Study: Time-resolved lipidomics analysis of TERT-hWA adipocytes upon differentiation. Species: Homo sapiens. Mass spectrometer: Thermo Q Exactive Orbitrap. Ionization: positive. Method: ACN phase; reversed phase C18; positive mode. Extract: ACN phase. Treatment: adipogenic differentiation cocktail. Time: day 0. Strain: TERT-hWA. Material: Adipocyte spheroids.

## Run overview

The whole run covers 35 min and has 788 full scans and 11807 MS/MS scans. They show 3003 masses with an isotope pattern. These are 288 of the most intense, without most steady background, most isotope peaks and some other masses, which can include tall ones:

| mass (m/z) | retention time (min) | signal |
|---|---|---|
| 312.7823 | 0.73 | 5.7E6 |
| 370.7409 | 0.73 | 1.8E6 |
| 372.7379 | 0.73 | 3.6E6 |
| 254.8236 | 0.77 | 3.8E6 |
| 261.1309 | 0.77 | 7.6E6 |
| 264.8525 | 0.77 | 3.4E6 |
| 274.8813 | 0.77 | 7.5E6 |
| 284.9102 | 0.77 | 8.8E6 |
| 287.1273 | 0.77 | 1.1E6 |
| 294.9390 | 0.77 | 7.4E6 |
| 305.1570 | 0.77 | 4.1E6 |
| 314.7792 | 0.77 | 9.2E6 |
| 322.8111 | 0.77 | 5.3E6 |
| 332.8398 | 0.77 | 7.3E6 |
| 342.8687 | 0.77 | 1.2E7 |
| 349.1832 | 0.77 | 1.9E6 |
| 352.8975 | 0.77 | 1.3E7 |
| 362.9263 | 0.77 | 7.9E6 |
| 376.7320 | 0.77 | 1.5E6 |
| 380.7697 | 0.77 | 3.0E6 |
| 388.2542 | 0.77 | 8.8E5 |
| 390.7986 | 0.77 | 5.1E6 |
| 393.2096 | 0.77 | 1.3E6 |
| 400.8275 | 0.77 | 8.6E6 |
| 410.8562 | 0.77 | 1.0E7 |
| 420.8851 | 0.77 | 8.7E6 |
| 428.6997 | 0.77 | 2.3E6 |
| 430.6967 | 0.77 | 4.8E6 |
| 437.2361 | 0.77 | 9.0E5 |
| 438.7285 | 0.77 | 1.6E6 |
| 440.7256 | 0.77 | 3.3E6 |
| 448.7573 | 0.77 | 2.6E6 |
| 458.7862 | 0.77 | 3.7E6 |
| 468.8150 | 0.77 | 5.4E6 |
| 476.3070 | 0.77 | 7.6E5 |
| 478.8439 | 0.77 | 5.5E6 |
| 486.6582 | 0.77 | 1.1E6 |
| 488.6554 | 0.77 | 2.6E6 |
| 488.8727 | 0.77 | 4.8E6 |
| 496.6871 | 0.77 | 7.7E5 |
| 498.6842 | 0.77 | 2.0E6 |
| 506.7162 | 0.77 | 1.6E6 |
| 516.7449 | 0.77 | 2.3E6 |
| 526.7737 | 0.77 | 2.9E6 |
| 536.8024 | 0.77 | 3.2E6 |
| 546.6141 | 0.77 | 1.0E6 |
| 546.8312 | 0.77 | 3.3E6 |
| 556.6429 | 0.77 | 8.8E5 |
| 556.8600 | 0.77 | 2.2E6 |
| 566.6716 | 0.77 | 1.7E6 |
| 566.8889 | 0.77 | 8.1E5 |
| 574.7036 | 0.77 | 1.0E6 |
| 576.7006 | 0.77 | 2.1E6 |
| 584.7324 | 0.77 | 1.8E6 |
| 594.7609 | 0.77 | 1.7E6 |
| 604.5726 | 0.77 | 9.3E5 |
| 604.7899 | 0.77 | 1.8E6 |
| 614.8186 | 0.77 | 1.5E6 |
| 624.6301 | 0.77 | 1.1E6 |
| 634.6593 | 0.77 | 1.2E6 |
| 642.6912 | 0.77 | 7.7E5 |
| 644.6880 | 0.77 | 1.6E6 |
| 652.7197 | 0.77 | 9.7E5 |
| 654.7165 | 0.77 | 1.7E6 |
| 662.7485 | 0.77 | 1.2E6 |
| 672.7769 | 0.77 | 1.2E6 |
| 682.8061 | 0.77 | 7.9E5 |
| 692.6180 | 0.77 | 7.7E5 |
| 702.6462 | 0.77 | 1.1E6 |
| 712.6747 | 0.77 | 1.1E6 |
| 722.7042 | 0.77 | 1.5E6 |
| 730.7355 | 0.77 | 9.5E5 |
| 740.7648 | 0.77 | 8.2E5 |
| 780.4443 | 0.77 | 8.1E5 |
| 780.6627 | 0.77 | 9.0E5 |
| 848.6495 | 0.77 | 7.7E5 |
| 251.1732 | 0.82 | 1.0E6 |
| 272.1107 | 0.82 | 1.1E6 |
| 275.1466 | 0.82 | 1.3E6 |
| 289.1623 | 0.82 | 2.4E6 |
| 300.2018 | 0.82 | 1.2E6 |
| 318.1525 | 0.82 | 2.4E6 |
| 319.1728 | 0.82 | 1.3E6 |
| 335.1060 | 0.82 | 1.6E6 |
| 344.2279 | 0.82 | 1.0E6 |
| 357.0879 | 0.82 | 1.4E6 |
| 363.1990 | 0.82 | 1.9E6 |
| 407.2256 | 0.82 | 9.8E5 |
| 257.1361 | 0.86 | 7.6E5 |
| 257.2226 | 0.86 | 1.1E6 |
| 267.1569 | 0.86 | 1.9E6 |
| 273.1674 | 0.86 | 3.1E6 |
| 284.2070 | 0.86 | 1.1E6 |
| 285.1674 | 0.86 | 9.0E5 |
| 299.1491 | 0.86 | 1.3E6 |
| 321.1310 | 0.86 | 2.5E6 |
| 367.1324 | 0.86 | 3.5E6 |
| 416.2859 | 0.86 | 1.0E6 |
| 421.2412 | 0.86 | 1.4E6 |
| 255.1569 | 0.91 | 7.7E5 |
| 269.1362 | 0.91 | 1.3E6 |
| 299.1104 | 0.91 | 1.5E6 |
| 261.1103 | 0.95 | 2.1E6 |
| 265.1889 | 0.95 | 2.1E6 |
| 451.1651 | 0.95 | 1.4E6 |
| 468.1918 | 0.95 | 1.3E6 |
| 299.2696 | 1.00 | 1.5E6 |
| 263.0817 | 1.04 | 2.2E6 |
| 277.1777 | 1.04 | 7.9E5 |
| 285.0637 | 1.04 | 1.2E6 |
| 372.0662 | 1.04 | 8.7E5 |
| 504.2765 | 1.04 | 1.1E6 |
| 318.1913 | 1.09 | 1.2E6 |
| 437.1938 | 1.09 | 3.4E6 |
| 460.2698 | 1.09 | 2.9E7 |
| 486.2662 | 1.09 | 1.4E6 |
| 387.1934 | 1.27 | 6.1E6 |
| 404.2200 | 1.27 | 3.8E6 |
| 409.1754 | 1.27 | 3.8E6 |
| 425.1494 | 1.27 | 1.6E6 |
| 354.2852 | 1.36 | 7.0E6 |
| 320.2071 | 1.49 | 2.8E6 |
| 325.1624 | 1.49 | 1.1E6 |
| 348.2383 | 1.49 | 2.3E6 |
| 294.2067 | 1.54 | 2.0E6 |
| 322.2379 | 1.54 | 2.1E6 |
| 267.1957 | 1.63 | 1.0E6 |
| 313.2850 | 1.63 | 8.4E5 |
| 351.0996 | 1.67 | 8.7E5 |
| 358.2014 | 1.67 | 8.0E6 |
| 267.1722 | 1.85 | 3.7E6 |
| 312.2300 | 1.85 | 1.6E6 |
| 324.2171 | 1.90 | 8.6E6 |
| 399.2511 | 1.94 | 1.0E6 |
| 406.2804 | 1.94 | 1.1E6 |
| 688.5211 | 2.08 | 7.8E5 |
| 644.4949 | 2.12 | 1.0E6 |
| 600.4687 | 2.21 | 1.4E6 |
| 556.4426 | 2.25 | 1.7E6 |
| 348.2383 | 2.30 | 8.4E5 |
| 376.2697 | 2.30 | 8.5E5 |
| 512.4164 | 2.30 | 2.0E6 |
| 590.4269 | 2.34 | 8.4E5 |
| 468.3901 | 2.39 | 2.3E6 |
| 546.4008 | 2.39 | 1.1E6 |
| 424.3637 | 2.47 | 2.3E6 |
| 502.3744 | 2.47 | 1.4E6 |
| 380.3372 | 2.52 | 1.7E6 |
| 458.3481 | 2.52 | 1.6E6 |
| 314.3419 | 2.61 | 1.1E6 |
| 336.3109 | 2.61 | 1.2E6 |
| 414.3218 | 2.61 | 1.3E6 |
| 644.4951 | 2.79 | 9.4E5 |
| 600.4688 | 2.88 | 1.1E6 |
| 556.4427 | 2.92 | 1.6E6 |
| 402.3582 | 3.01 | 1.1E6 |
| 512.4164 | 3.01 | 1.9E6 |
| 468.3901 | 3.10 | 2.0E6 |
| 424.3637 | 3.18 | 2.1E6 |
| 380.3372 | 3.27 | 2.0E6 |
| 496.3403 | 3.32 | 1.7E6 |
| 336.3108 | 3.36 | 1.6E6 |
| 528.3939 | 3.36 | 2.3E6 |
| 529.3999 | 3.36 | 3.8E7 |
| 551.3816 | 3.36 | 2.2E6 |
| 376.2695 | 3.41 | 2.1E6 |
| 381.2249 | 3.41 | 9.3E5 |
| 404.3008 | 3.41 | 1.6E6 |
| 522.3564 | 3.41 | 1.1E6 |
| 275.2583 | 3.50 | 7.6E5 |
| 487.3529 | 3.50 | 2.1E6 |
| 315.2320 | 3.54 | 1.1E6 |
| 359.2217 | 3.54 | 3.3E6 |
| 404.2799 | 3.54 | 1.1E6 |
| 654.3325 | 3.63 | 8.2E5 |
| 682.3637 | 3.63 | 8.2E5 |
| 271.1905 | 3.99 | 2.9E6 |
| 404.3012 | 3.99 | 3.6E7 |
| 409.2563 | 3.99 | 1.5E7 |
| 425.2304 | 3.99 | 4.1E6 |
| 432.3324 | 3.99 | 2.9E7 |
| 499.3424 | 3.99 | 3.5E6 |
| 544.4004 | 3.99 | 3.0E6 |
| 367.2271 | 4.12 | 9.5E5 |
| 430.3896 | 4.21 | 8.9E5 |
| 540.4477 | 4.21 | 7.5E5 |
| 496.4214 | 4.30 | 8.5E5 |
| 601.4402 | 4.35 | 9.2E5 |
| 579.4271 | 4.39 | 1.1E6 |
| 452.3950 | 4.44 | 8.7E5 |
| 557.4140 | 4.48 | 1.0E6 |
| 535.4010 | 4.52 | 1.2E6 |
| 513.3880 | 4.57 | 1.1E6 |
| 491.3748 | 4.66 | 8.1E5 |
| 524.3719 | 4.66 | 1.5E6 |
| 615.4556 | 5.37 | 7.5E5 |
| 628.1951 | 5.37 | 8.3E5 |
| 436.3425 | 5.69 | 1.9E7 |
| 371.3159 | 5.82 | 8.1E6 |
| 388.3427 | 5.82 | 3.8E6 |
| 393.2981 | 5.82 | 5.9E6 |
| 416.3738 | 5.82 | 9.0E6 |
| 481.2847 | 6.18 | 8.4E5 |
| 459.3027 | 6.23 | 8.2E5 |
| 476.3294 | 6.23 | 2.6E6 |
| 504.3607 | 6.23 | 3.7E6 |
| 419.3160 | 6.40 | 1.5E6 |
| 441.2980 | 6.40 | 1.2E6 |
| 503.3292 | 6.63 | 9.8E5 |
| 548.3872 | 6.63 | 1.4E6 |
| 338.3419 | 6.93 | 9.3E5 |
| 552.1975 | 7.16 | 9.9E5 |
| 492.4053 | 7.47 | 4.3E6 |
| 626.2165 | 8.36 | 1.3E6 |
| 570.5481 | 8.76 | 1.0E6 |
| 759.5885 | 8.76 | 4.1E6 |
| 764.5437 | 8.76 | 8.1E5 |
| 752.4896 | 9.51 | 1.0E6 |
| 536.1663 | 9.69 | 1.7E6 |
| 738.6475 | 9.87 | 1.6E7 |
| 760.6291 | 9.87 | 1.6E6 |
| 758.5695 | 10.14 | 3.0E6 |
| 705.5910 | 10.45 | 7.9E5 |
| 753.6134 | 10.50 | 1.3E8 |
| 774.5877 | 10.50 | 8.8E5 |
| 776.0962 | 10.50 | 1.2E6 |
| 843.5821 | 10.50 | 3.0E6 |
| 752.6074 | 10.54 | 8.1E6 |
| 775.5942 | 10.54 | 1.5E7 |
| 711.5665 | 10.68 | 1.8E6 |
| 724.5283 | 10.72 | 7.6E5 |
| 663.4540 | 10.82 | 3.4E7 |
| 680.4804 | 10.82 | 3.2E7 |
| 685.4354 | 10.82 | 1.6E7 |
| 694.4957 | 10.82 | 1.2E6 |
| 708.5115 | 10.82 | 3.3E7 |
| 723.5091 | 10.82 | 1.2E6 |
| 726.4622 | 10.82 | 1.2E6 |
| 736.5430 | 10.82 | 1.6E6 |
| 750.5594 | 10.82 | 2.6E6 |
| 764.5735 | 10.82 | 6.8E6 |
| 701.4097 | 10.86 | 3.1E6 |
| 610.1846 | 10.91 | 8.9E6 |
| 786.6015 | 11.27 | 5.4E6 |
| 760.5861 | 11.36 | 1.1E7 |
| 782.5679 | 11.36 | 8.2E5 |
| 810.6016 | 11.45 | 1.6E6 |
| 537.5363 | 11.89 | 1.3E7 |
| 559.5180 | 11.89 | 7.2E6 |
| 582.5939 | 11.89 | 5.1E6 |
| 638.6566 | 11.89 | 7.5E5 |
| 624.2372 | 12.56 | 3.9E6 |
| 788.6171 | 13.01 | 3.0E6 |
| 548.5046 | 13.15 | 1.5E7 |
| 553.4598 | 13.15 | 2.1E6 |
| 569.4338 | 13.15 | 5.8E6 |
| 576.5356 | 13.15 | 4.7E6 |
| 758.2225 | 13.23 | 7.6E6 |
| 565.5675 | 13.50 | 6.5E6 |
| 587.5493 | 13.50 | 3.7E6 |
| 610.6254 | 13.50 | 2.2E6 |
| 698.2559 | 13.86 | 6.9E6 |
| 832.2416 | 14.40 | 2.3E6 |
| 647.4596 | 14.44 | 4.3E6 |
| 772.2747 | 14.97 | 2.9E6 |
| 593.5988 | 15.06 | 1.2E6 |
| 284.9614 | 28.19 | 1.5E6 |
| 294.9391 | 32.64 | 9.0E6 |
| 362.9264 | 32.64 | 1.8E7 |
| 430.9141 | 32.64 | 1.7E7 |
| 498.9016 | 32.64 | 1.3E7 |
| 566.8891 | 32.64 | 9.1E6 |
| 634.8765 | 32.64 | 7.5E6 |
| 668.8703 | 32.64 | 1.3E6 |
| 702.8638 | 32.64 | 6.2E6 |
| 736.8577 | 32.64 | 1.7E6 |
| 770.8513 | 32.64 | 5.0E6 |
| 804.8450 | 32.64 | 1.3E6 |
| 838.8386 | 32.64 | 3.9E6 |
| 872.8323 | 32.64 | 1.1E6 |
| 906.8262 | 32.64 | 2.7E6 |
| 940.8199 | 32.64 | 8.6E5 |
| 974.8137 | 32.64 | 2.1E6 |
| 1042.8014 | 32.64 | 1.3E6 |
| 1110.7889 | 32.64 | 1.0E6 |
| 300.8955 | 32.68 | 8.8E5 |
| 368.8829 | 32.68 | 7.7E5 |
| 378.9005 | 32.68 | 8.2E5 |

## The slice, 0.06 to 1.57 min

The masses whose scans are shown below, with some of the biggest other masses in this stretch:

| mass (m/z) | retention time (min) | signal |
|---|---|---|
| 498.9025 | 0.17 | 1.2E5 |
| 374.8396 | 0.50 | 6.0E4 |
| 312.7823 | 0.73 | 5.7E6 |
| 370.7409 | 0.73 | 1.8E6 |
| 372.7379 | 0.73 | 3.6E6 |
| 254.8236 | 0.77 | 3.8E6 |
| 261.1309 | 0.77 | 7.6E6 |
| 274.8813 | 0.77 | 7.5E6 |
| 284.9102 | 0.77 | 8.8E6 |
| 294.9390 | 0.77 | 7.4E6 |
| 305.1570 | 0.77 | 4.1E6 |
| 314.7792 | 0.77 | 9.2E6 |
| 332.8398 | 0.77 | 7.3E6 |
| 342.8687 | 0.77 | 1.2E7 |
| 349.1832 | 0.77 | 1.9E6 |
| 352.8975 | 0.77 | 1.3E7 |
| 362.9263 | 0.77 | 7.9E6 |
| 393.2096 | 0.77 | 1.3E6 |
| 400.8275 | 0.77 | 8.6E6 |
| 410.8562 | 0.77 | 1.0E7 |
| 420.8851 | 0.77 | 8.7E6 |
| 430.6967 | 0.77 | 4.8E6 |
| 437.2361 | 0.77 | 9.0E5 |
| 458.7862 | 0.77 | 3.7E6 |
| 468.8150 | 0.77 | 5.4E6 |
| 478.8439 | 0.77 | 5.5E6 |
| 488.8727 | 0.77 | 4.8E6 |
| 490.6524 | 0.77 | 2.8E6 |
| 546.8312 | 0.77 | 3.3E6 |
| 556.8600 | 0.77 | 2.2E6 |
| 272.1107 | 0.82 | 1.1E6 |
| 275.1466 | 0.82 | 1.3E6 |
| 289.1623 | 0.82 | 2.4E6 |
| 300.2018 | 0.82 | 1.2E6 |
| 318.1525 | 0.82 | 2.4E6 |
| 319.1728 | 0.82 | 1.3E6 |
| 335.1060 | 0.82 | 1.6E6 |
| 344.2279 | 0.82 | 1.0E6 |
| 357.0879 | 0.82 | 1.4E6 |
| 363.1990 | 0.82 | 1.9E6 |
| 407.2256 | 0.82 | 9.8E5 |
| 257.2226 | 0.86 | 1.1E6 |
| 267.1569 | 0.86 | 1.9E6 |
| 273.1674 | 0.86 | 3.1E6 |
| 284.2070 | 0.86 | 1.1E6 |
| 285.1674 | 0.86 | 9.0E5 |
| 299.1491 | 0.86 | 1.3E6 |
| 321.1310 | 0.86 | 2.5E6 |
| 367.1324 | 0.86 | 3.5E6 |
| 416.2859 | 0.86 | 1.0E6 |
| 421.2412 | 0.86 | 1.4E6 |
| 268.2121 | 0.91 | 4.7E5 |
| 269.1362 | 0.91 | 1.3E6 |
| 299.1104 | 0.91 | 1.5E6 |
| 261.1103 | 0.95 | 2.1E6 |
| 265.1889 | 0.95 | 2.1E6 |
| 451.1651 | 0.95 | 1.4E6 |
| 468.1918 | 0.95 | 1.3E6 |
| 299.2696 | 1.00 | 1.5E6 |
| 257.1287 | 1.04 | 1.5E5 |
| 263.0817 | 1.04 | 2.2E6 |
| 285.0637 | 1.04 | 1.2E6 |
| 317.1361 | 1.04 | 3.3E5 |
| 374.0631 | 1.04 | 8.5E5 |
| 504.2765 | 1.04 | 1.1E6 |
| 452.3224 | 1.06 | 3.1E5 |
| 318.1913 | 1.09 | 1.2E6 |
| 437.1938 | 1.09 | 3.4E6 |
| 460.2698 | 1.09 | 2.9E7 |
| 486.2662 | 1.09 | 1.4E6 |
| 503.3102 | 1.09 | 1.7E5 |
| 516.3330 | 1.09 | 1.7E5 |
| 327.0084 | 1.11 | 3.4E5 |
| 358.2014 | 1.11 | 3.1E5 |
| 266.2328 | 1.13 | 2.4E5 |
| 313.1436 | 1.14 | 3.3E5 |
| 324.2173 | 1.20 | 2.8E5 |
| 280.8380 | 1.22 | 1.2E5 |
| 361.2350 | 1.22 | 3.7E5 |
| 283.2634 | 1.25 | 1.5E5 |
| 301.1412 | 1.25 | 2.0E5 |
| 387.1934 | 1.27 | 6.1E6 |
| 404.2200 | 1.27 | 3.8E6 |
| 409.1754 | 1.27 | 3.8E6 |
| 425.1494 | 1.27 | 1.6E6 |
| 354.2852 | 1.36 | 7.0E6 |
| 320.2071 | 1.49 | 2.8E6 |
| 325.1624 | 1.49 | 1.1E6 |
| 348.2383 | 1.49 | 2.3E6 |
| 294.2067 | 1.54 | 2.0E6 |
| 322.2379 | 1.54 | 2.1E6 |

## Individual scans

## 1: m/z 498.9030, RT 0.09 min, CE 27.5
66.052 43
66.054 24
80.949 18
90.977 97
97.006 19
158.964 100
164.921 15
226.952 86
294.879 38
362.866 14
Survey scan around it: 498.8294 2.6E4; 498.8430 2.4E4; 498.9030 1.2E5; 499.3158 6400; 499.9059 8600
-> Likely salt cluster ion.

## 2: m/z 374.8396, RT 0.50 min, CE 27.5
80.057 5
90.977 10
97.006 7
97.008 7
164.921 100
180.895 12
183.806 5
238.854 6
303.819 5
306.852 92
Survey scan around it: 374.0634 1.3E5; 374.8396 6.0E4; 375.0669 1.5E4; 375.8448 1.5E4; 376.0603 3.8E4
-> Likely inorganic or metal-containing ion.

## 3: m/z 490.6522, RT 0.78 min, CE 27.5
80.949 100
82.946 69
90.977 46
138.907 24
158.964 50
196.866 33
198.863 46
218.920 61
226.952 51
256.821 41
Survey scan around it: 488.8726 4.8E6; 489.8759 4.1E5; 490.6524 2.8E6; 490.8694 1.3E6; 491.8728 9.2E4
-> Likely inorganic or metal-containing ion.

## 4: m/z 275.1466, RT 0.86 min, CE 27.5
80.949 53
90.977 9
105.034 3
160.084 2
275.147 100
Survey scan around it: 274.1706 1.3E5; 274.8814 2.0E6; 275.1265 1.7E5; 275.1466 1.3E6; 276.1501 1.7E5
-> Ion formula probably C11H24NaO6+. Another ion of the same compound would help confirm this. The spectrum may be mixed.

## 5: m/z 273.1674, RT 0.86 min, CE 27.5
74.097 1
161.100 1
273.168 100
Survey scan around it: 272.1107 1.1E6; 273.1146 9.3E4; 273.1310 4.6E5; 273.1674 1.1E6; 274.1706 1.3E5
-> Composition C12H26NaO5+; not identified further. Another ion of the same compound would help confirm this.

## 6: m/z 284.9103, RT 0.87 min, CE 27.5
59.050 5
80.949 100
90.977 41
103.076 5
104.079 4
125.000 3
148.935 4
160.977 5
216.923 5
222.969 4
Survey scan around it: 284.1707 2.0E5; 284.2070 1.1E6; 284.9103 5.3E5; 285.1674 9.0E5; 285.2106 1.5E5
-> Likely inorganic or metal-containing ion. The spectrum may be mixed.

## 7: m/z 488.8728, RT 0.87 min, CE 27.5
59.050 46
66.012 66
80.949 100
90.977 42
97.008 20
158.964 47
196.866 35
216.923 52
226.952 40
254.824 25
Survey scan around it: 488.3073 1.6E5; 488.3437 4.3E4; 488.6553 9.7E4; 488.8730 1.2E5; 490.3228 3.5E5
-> Likely inorganic or metal-containing ion. The spectrum may be mixed.

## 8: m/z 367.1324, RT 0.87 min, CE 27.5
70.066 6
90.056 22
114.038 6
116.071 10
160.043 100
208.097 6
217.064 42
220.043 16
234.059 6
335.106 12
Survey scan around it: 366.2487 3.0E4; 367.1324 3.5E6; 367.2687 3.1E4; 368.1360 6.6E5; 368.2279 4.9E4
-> [M+H]+ of C17H22N2O5S, probably COC(=O)C(NC(=O)Cc1ccccc1)C1NC(C(=O)O)C(C)(C)S1. Likely class: Carboxylic acids and derivatives.
Possible structures for C17H22N2O5S [M+H]+ (probability):
72% COC(=O)C(NC(=O)Cc1ccccc1)C1NC(C(=O)O)C(C)(C)S1
28% not listed
Peak formulas, by exact mass:
70.066: C4H8N+
90.056: C3H8NO2+
114.038: C5H8NS+
116.071: C5H10NO2+
160.043: C6H10NO2S+
208.097: C11H14NO3+
220.043: C11H10NO2S+
234.059: C12H12NO2S+
335.106: C16H19N2O4S+

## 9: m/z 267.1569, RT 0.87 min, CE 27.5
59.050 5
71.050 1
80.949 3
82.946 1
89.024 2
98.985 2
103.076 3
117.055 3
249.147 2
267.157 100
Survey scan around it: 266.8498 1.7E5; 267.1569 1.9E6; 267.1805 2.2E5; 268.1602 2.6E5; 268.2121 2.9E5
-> [M+Na]+ of C13H24O4; a weak lead is Brassylic acid, O=C(O)CCCCCCCCCCCC(=O)O or something close to it. Likely class: Fatty Acyls.
Peak formulas, by exact mass:
59.050: C3H7O+
71.050: C4H7O+
89.024: C3H5O3+
103.076: C5H11O2+
117.055: C5H9O3+
249.147: C13H22NaO3+
267.157: C13H24NaO4+ (precursor)

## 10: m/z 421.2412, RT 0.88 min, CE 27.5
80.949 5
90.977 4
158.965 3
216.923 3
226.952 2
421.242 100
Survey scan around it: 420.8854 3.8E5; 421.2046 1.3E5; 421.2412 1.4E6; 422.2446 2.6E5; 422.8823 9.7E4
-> Composition C18H38NaO9+; not identified further. Another ion of the same compound would help confirm this.

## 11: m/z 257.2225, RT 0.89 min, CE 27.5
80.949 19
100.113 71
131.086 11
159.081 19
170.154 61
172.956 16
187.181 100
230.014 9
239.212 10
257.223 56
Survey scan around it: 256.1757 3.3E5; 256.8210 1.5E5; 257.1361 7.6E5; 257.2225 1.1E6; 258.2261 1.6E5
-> Likely formula C14H28N2O2 ([M+H]+, ion C14H29N2O2+). The spectrum may be mixed.
Peak formulas, by exact mass:
100.113: C6H14N+
131.086: C10H11+
170.154: C10H20NO+
187.181: C10H23N2O+
239.212: C14H27N2O+
257.223: C14H29N2O2+ (precursor)

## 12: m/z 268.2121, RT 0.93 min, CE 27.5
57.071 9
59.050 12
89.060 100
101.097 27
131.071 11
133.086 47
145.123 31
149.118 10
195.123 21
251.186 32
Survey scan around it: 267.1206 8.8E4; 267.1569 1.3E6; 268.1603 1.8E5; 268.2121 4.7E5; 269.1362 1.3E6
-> [M+NH4]+ of C12H26O5, probably Tetraethyleneglycol monobutyl ether, CCCCOCCOCCOCCOCCO. Likely class: Organooxygen compounds.
Possible structures for C12H26O5 [M+NH4]+ (probability):
87% Tetraethyleneglycol monobutyl ether, CCCCOCCOCCOCCOCCO
13% not listed
Peak formulas, by exact mass:
57.071: C4H9+
59.050: C3H7O+
89.060: C4H9O2+
101.097: C6H13O+
131.071: C6H11O3+
133.086: C6H13O3+
145.123: C8H17O2+
149.118: C7H17O3+
195.123: C8H19O5+
251.186: C12H27O5+

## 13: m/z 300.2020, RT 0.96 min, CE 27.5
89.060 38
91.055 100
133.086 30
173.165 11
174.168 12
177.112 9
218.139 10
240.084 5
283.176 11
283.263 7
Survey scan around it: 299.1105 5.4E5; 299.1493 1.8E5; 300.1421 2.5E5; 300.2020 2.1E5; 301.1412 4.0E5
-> [M+NH4]+ of C12H26O7, probably Hexaethylene glycol, OCCOCCOCCOCCOCCOCCO. Likely class: Organooxygen compounds. This scan alone may not settle the call. The spectrum may be mixed.
Possible structures for C12H26O7 [M+NH4]+ (probability):
75% Hexaethylene glycol, OCCOCCOCCOCCOCCOCCO
25% not listed
Peak formulas, by exact mass:
89.060: C4H9O2+
91.055: C7H7+
133.086: C6H13O3+
218.139: C10H20NO4+
283.176: C12H27O7+

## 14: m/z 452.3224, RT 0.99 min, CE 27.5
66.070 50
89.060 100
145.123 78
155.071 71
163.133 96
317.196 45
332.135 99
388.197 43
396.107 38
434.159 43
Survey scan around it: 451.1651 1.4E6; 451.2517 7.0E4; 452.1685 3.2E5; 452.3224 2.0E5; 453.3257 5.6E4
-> [M+NH4]+ of C22H42O8; probably Bis[2-(2-butoxyethoxy)ethyl] hexandioate, CCCCOCCOCCOC(=O)CCCCC(=O)OCCOCCOCCCC or a near isomer. Some main peaks are unassigned, so the spectrum may be mixed. The spectrum may be mixed.

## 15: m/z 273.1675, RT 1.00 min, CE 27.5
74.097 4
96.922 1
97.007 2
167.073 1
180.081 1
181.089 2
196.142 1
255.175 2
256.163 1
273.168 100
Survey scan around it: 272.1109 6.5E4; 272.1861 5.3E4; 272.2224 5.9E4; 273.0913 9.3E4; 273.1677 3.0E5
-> Elutes with scan 12, and the two masses fit one molecule, C12H26O5, as [M+NH4]+ there and [M+Na]+ here. So this ion is probably C12H26NaO5+.

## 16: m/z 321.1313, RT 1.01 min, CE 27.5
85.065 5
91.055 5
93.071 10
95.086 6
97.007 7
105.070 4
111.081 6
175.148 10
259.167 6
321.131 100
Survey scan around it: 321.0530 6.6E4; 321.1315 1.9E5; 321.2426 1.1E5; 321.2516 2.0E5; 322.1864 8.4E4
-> Comes out with scan 13, and together they fit one molecule, C12H26O7, as [M+NH4]+ there and [M+K]+ here. So this ion is probably C12H26KO7+.
Peak formulas, by exact mass:
85.065: C5H9O+
91.055: C7H7+
93.071: C7H9+
95.086: C7H11+
105.070: C8H9+
111.081: C7H11O+
321.131: C12H26KO7+ (precursor)

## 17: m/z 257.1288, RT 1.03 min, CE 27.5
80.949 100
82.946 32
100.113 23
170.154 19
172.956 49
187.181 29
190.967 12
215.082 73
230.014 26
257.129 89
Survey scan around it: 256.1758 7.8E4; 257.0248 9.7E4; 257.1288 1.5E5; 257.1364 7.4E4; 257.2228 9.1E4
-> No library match. Formula: undetermined. Losses from the precursor: C3H6 to 215.082. Low-mass fragments fit 100.113 C6H14N+. The spectrum may be mixed.

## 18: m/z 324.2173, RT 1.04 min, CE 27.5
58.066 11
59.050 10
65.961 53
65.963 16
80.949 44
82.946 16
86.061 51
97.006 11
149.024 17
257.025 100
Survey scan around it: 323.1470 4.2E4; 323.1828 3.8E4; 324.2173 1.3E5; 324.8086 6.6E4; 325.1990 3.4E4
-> Composition C18H30NO4+; not identified further. This scan alone may not settle the call.

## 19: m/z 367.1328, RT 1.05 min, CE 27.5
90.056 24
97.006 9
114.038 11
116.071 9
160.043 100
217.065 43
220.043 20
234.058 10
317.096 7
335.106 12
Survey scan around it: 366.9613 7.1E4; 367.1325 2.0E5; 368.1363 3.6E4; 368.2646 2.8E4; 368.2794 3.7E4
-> [M+H]+ of C17H22N2O5S, probably COC(=O)C(NC(=O)Cc1ccccc1)C1NC(C(=O)O)C(C)(C)S1. Likely class: Carboxylic acids and derivatives.
Possible structures for C17H22N2O5S [M+H]+ (probability):
71% COC(=O)C(NC(=O)Cc1ccccc1)C1NC(C(=O)O)C(C)(C)S1
29% not listed
Peak formulas, by exact mass:
90.056: C3H8NO2+
114.038: C5H8NS+
116.071: C5H10NO2+
160.043: C6H10NO2S+
220.043: C11H10NO2S+
234.058: C12H12NO2S+
317.096: C16H17N2O3S+
335.106: C16H19N2O4S+

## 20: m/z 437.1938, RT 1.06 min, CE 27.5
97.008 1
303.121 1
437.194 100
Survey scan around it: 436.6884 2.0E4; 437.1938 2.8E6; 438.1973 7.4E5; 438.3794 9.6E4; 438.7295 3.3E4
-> Ion formula probably C24H30NaO6+. This scan alone may not settle the call.
Peak formulas, by exact mass:
303.121: C15H20NaO5+
437.194: C24H30NaO6+ (precursor)

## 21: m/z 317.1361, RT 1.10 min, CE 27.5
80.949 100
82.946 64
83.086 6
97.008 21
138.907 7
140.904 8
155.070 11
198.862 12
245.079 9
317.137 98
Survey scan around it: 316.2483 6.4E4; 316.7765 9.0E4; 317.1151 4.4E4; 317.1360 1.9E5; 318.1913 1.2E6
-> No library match. Formula: undetermined. Low-mass fragments fit 155.070 C8H11O3+, 83.086 C6H11+.

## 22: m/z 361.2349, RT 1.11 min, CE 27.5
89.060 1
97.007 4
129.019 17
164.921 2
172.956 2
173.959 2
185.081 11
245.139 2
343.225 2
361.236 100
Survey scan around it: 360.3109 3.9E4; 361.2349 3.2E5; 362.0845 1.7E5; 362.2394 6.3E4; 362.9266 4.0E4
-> Ion formula probably C20H34NaO4+. Another ion of the same compound would help confirm this.
Peak formulas, by exact mass:
129.019: C5H5O4+
185.081: C9H13O4+
343.225: C20H32NaO3+
361.236: C20H34NaO4+ (precursor)

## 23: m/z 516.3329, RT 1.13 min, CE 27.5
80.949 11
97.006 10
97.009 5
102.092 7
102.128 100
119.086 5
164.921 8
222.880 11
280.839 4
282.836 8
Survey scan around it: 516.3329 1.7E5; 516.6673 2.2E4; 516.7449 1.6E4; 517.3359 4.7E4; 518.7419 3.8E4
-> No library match. Formula candidates: C30H46NO6+, score 0.21. Low-mass fragments fit 119.086 C9H11+, 102.128 C6H16N+, 102.092 C5H12NO+.

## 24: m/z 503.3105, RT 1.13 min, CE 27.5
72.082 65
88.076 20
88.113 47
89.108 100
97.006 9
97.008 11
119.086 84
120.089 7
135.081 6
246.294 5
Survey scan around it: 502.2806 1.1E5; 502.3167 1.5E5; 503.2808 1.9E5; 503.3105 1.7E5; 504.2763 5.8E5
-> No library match. Formula: undetermined. Low-mass fragments fit 135.081 C9H11O+, 119.086 C9H11+, 89.108 C4H13N2+, 88.113 C5H14N+. The spectrum may be mixed.

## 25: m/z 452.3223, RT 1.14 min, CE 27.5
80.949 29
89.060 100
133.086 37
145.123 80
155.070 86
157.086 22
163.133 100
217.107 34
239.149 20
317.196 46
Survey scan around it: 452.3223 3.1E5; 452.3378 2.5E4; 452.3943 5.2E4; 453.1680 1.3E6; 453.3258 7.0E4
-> [M+NH4]+ of C22H42O8, probably Bis[2-(2-butoxyethoxy)ethyl] hexandioate, CCCCOCCOCCOC(=O)CCCCC(=O)OCCOCCOCCCC.
Possible structures for C22H42O8 [M+NH4]+ (probability):
71% Bis[2-(2-butoxyethoxy)ethyl] hexandioate, CCCCOCCOCCOC(=O)CCCCC(=O)OCCOCCOCCCC
29% not listed
Peak formulas, by exact mass:
89.060: C4H9O2+
133.086: C6H13O3+
145.123: C8H17O2+
155.070: C8H11O3+
157.086: C8H13O3+
163.133: C8H19O3+
217.107: C10H17O5+
239.149: C10H23O6+

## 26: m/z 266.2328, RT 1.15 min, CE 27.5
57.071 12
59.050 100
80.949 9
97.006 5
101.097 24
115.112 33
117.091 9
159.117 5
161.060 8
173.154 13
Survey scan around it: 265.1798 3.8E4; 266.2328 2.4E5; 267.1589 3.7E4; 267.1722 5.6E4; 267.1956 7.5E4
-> [M+NH4]+ of C13H28O4; a weak lead is Tri(propylene glycol) butyl ether, CCCCOCC(C)OCC(C)OCC(C)O or something close to it. Likely class: Organooxygen compounds.
Possible structures for C13H28O4 [M+NH4]+ (probability):
36% Tri(propylene glycol) butyl ether, CCCCOCC(C)OCC(C)OCC(C)O
14% 3-[3-(3-butoxypropoxy)propoxy]propan-1-ol, CCCCOCCCOCCCOCCCO
50% not listed
Peak formulas, by exact mass:
57.071: C4H9+
59.050: C3H7O+
101.097: C6H13O+
115.112: C7H15O+
117.091: C6H13O2+
173.154: C10H21O2+

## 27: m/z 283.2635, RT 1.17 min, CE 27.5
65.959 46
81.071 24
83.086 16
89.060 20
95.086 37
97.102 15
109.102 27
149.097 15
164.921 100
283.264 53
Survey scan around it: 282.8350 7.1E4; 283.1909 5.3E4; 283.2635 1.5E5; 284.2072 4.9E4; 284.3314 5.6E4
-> Likely formula C18H34O2 ([M+H]+, ion C18H35O2+). The spectrum may be mixed.

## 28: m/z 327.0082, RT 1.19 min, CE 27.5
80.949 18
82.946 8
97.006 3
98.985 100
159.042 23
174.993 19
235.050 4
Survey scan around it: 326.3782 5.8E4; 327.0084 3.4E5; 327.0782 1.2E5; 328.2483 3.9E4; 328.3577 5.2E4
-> Ion formula probably C9H19Cl3O4P+.

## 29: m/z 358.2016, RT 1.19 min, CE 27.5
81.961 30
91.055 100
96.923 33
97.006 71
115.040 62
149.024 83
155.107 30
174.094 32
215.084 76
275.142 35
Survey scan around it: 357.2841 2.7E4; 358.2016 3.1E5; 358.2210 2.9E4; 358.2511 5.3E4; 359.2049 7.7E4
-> Ion formula probably C21H28NO4+. Some main peaks are unassigned, so the spectrum may be mixed.

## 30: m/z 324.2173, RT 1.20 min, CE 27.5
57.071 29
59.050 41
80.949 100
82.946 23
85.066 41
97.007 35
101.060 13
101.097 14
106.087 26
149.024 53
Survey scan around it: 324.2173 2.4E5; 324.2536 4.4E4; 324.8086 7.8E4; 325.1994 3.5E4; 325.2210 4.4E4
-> Composition C18H30NO4+; not identified further. Likely class: Benzene and substituted derivatives.
Peak formulas, by exact mass:
57.071: C4H9+
59.050: C3H7O+
85.066: C5H9O+
101.060: C5H9O2+
101.097: C6H13O+
149.024: C8H5O3+

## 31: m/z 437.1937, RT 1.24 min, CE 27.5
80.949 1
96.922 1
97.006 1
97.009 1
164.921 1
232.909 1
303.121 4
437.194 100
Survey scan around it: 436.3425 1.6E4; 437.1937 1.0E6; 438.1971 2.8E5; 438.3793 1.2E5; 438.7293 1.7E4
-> Ion formula probably C24H30NaO6+. This scan alone may not settle the call.
Peak formulas, by exact mass:
303.121: C15H20NaO5+
437.194: C24H30NaO6+ (precursor)

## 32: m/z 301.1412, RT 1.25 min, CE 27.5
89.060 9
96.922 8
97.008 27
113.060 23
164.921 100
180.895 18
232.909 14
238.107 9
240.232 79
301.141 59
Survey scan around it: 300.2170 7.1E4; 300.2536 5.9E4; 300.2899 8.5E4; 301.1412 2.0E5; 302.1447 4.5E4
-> Ion formula probably C16H22NaO4+. This scan alone may not settle the call. Some main peaks are unassigned, so the spectrum may be mixed.

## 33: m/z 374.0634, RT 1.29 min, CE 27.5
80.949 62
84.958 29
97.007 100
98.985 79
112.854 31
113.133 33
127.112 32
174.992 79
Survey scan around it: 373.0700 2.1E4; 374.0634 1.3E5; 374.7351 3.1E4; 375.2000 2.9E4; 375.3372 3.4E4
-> Likely inorganic or metal-containing ion. This scan alone may not settle the call.

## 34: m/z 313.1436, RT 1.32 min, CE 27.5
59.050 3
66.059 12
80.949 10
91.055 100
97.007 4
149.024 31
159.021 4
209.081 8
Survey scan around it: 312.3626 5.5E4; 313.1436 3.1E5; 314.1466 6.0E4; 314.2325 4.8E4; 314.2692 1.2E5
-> [M+H]+ of C19H20O4; probably Benzyl butyl phthalate, CCCCOC(=O)c1ccccc1C(=O)OCc1ccccc1 or a near isomer. Likely class: Benzene and substituted derivatives.
Peak formulas, by exact mass:
91.055: C7H7+
149.024: C8H5O3+
209.081: C11H13O4+

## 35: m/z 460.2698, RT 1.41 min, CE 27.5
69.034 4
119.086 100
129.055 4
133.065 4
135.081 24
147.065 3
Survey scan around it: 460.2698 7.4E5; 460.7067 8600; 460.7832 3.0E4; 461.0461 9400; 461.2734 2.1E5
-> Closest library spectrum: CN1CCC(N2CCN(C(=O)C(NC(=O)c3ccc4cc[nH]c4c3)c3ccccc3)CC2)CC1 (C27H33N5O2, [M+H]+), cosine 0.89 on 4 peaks; too weak to name it. Formula candidates: C26H38NO6+, score 0.84. If C26H38NO6+: assigned product ions: 135.081 C9H11O+, 119.086 C9H11+.

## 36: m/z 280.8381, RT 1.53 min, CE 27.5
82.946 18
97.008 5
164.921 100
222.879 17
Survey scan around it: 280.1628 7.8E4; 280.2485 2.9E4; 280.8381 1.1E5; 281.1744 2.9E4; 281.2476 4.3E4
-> Likely inorganic or metal-containing ion. The spectrum may be mixed.

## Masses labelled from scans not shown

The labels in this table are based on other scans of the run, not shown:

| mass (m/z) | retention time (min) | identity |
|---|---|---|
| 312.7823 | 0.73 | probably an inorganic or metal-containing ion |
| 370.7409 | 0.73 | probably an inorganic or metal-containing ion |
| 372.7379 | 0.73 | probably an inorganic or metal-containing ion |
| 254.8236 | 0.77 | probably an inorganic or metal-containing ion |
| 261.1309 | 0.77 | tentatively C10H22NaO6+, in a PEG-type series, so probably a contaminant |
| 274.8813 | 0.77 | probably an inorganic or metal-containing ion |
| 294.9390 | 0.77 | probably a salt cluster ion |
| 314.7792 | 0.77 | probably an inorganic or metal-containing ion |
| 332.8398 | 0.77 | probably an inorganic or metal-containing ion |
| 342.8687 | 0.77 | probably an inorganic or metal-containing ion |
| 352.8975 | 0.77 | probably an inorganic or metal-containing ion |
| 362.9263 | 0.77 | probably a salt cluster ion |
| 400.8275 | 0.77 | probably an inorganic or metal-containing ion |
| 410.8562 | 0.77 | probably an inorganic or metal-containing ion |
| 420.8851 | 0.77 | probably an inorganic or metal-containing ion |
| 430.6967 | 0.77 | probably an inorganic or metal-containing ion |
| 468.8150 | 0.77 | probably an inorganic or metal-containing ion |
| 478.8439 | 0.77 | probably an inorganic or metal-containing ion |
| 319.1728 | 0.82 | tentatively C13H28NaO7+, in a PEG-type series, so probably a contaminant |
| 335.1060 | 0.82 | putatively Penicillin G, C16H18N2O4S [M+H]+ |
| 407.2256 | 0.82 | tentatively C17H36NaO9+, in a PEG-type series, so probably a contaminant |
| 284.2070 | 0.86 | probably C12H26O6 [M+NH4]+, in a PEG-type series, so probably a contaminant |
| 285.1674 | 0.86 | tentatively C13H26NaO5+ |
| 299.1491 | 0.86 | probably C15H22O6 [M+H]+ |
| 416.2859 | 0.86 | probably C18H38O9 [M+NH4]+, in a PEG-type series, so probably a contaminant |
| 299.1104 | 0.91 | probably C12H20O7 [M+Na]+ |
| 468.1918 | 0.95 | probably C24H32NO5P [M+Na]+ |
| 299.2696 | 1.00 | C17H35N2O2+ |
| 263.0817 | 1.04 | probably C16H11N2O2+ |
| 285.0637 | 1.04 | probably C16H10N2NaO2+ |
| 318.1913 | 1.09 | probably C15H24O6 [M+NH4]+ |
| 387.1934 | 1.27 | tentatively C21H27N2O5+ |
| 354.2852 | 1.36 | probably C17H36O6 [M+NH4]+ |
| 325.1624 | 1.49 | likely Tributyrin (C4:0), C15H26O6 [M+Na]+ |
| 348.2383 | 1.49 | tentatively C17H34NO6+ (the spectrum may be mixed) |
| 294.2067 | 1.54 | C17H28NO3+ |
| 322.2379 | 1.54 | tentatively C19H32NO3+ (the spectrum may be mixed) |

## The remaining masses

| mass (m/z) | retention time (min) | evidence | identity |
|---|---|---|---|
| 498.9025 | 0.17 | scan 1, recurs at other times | probably a salt cluster ion (perhaps background, or a peak's tail) |
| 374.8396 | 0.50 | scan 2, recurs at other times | probably an inorganic or metal-containing ion (perhaps background, or a peak's tail) |
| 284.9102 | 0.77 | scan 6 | probably an inorganic or metal-containing ion |
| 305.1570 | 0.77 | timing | probably [M+Na]+ of the molecule that gives 300.2018 (likely Hexaethylene glycol), usually a lab contaminant |
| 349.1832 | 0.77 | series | likely a PEG-type polymer or detergent, in a series 44.026 Da apart in neutral mass |
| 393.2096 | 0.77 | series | likely a PEG-type polymer or detergent, in a series 44.026 Da apart in neutral mass |
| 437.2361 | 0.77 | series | likely a PEG-type polymer or detergent, in a series 44.026 Da apart in neutral mass |
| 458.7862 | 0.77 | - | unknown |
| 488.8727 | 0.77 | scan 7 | probably an inorganic or metal-containing ion |
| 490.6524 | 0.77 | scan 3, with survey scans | probably an isotope peak of 488.6554 |
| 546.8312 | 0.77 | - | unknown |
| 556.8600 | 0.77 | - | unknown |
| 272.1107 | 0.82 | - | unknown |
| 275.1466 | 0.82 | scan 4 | tentatively C11H24NaO6+ (the spectrum may be mixed), in a PEG-type series, so probably a contaminant |
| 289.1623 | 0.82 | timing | probably [M+Na]+ of the molecule that gives 284.2070 (C12H26O6), in a PEG-type series, so probably a contaminant |
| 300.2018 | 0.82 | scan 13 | likely Hexaethylene glycol, C12H26O7 [M+NH4]+ (the spectrum may be mixed), usually a lab contaminant |
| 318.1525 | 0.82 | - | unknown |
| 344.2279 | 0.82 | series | likely a PEG-type polymer or detergent, in a series 44.026 Da apart in neutral mass |
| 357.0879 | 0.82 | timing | probably [M+Na]+ of the molecule that gives 335.1060 (putatively Penicillin G) |
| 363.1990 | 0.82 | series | likely a PEG-type polymer or detergent, in a series 44.026 Da apart in neutral mass |
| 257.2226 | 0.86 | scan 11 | probably C14H28N2O2 [M+H]+ (the spectrum may be mixed) |
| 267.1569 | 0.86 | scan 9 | tentatively Brassylic acid or an isomer, C13H24O4 [M+Na]+, usually a lab contaminant |
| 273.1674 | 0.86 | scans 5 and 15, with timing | probably [M+Na]+ of the molecule that gives 268.2121 (likely Tetraethyleneglycol monobutyl ether), usually a lab contaminant |
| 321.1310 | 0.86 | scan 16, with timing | probably [M+K]+ of the molecule that gives 300.2018 (likely Hexaethylene glycol), usually a lab contaminant |
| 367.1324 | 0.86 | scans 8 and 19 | likely COC(=O)C(NC(=O)Cc1ccccc1)C1NC(C(=O)O)C(C)(C)S1, C17H22N2O5S [M+H]+ |
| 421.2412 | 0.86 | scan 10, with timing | probably [M+Na]+ of the molecule that gives 416.2859 (C18H38O9), in a PEG-type series, so probably a contaminant |
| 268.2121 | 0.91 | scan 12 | likely Tetraethyleneglycol monobutyl ether, C12H26O5 [M+NH4]+, usually a lab contaminant |
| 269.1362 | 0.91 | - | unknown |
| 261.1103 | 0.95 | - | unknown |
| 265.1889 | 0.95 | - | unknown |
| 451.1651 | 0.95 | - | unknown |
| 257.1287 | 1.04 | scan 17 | unknown |
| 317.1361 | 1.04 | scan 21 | unknown |
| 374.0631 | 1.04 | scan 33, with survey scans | probably an isotope peak of 372.0662 |
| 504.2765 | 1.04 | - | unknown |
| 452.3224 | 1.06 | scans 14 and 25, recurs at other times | likely Bis[2-(2-butoxyethoxy)ethyl] hexandioate or an isomer, C22H42O8 [M+NH4]+ (the spectrum may be mixed), usually a lab contaminant (perhaps background, or a peak's tail) |
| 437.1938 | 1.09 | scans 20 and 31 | tentatively C24H30NaO6+ |
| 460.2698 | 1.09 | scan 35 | unknown |
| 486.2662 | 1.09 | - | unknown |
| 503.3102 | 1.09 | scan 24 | unknown |
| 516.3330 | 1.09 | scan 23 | unknown |
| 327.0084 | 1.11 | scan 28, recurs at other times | tentatively C9H19Cl3O4P+ (perhaps background, or a peak's tail) |
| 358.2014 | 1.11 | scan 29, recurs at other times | tentatively C21H28NO4+ (the spectrum may be mixed) (perhaps background, or a peak's tail) |
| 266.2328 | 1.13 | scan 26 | tentatively Tri(propylene glycol) butyl ether or an isomer, C13H28O4 [M+NH4]+, usually a lab contaminant |
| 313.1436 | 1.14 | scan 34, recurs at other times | likely Benzyl butyl phthalate or an isomer, C19H20O4 [M+H]+, usually a lab contaminant (perhaps background, or a peak's tail) |
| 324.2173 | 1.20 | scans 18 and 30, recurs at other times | probably C18H30NO4+ (perhaps background, or a peak's tail) |
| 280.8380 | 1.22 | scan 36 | probably an inorganic or metal-containing ion |
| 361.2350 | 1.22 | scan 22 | tentatively C20H34NaO4+ |
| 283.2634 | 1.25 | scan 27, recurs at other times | probably C18H34O2 [M+H]+ (the spectrum may be mixed) (perhaps background, or a peak's tail) |
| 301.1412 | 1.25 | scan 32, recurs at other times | tentatively C16H22NaO4+ (the spectrum may be mixed) (perhaps background, or a peak's tail) |
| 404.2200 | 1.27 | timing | probably [M+NH4]+ of the molecule that gives 387.1934 (tentatively C21H26N2O5) |
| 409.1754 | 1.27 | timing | probably [M+Na]+ of the molecule that gives 387.1934 (tentatively C21H26N2O5) |
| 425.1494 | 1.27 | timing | probably [M+K]+ of the molecule that gives 387.1934 (tentatively C21H26N2O5) |
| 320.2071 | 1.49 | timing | probably [M+NH4]+ of the molecule that gives 325.1624 (likely Tributyrin (C4:0)) |

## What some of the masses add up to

- At 0.82 min, 3 masses probably come from one molecule, likely Hexaethylene glycol (C12H26O7), usually a lab contaminant: 300.2018 [M+NH4]+, 305.1570 [M+Na]+ and 321.1310 [M+K]+.
- At 0.82 min, 2 masses probably come from one molecule, putatively Penicillin G (C16H18N2O4S): 335.1060 [M+H]+ and 357.0879 [M+Na]+.
- At 0.86 min, 2 masses probably come from one molecule, C12H26O6, in a PEG-type series, so probably a contaminant: 284.2070 [M+NH4]+ and 289.1623 [M+Na]+.
- At 0.86 min, 2 masses probably come from one molecule, C18H38O9, in a PEG-type series, so probably a contaminant: 416.2859 [M+NH4]+ and 421.2412 [M+Na]+.
- At 0.91 min, 2 masses probably come from one molecule, likely Tetraethyleneglycol monobutyl ether (C12H26O5), usually a lab contaminant: 268.2121 [M+NH4]+ and 273.1674 [M+Na]+.
- At 1.27 min, 4 masses probably come from one molecule, C21H26N2O5: 387.1934 [M+H]+, 409.1754 [M+Na]+, 404.2200 [M+NH4]+ and 425.1494 [M+K]+.
- At 1.49 min, 2 masses probably come from one molecule, likely Tributyrin (C4:0) (C15H26O6): 325.1624 [M+Na]+ and 320.2071 [M+NH4]+.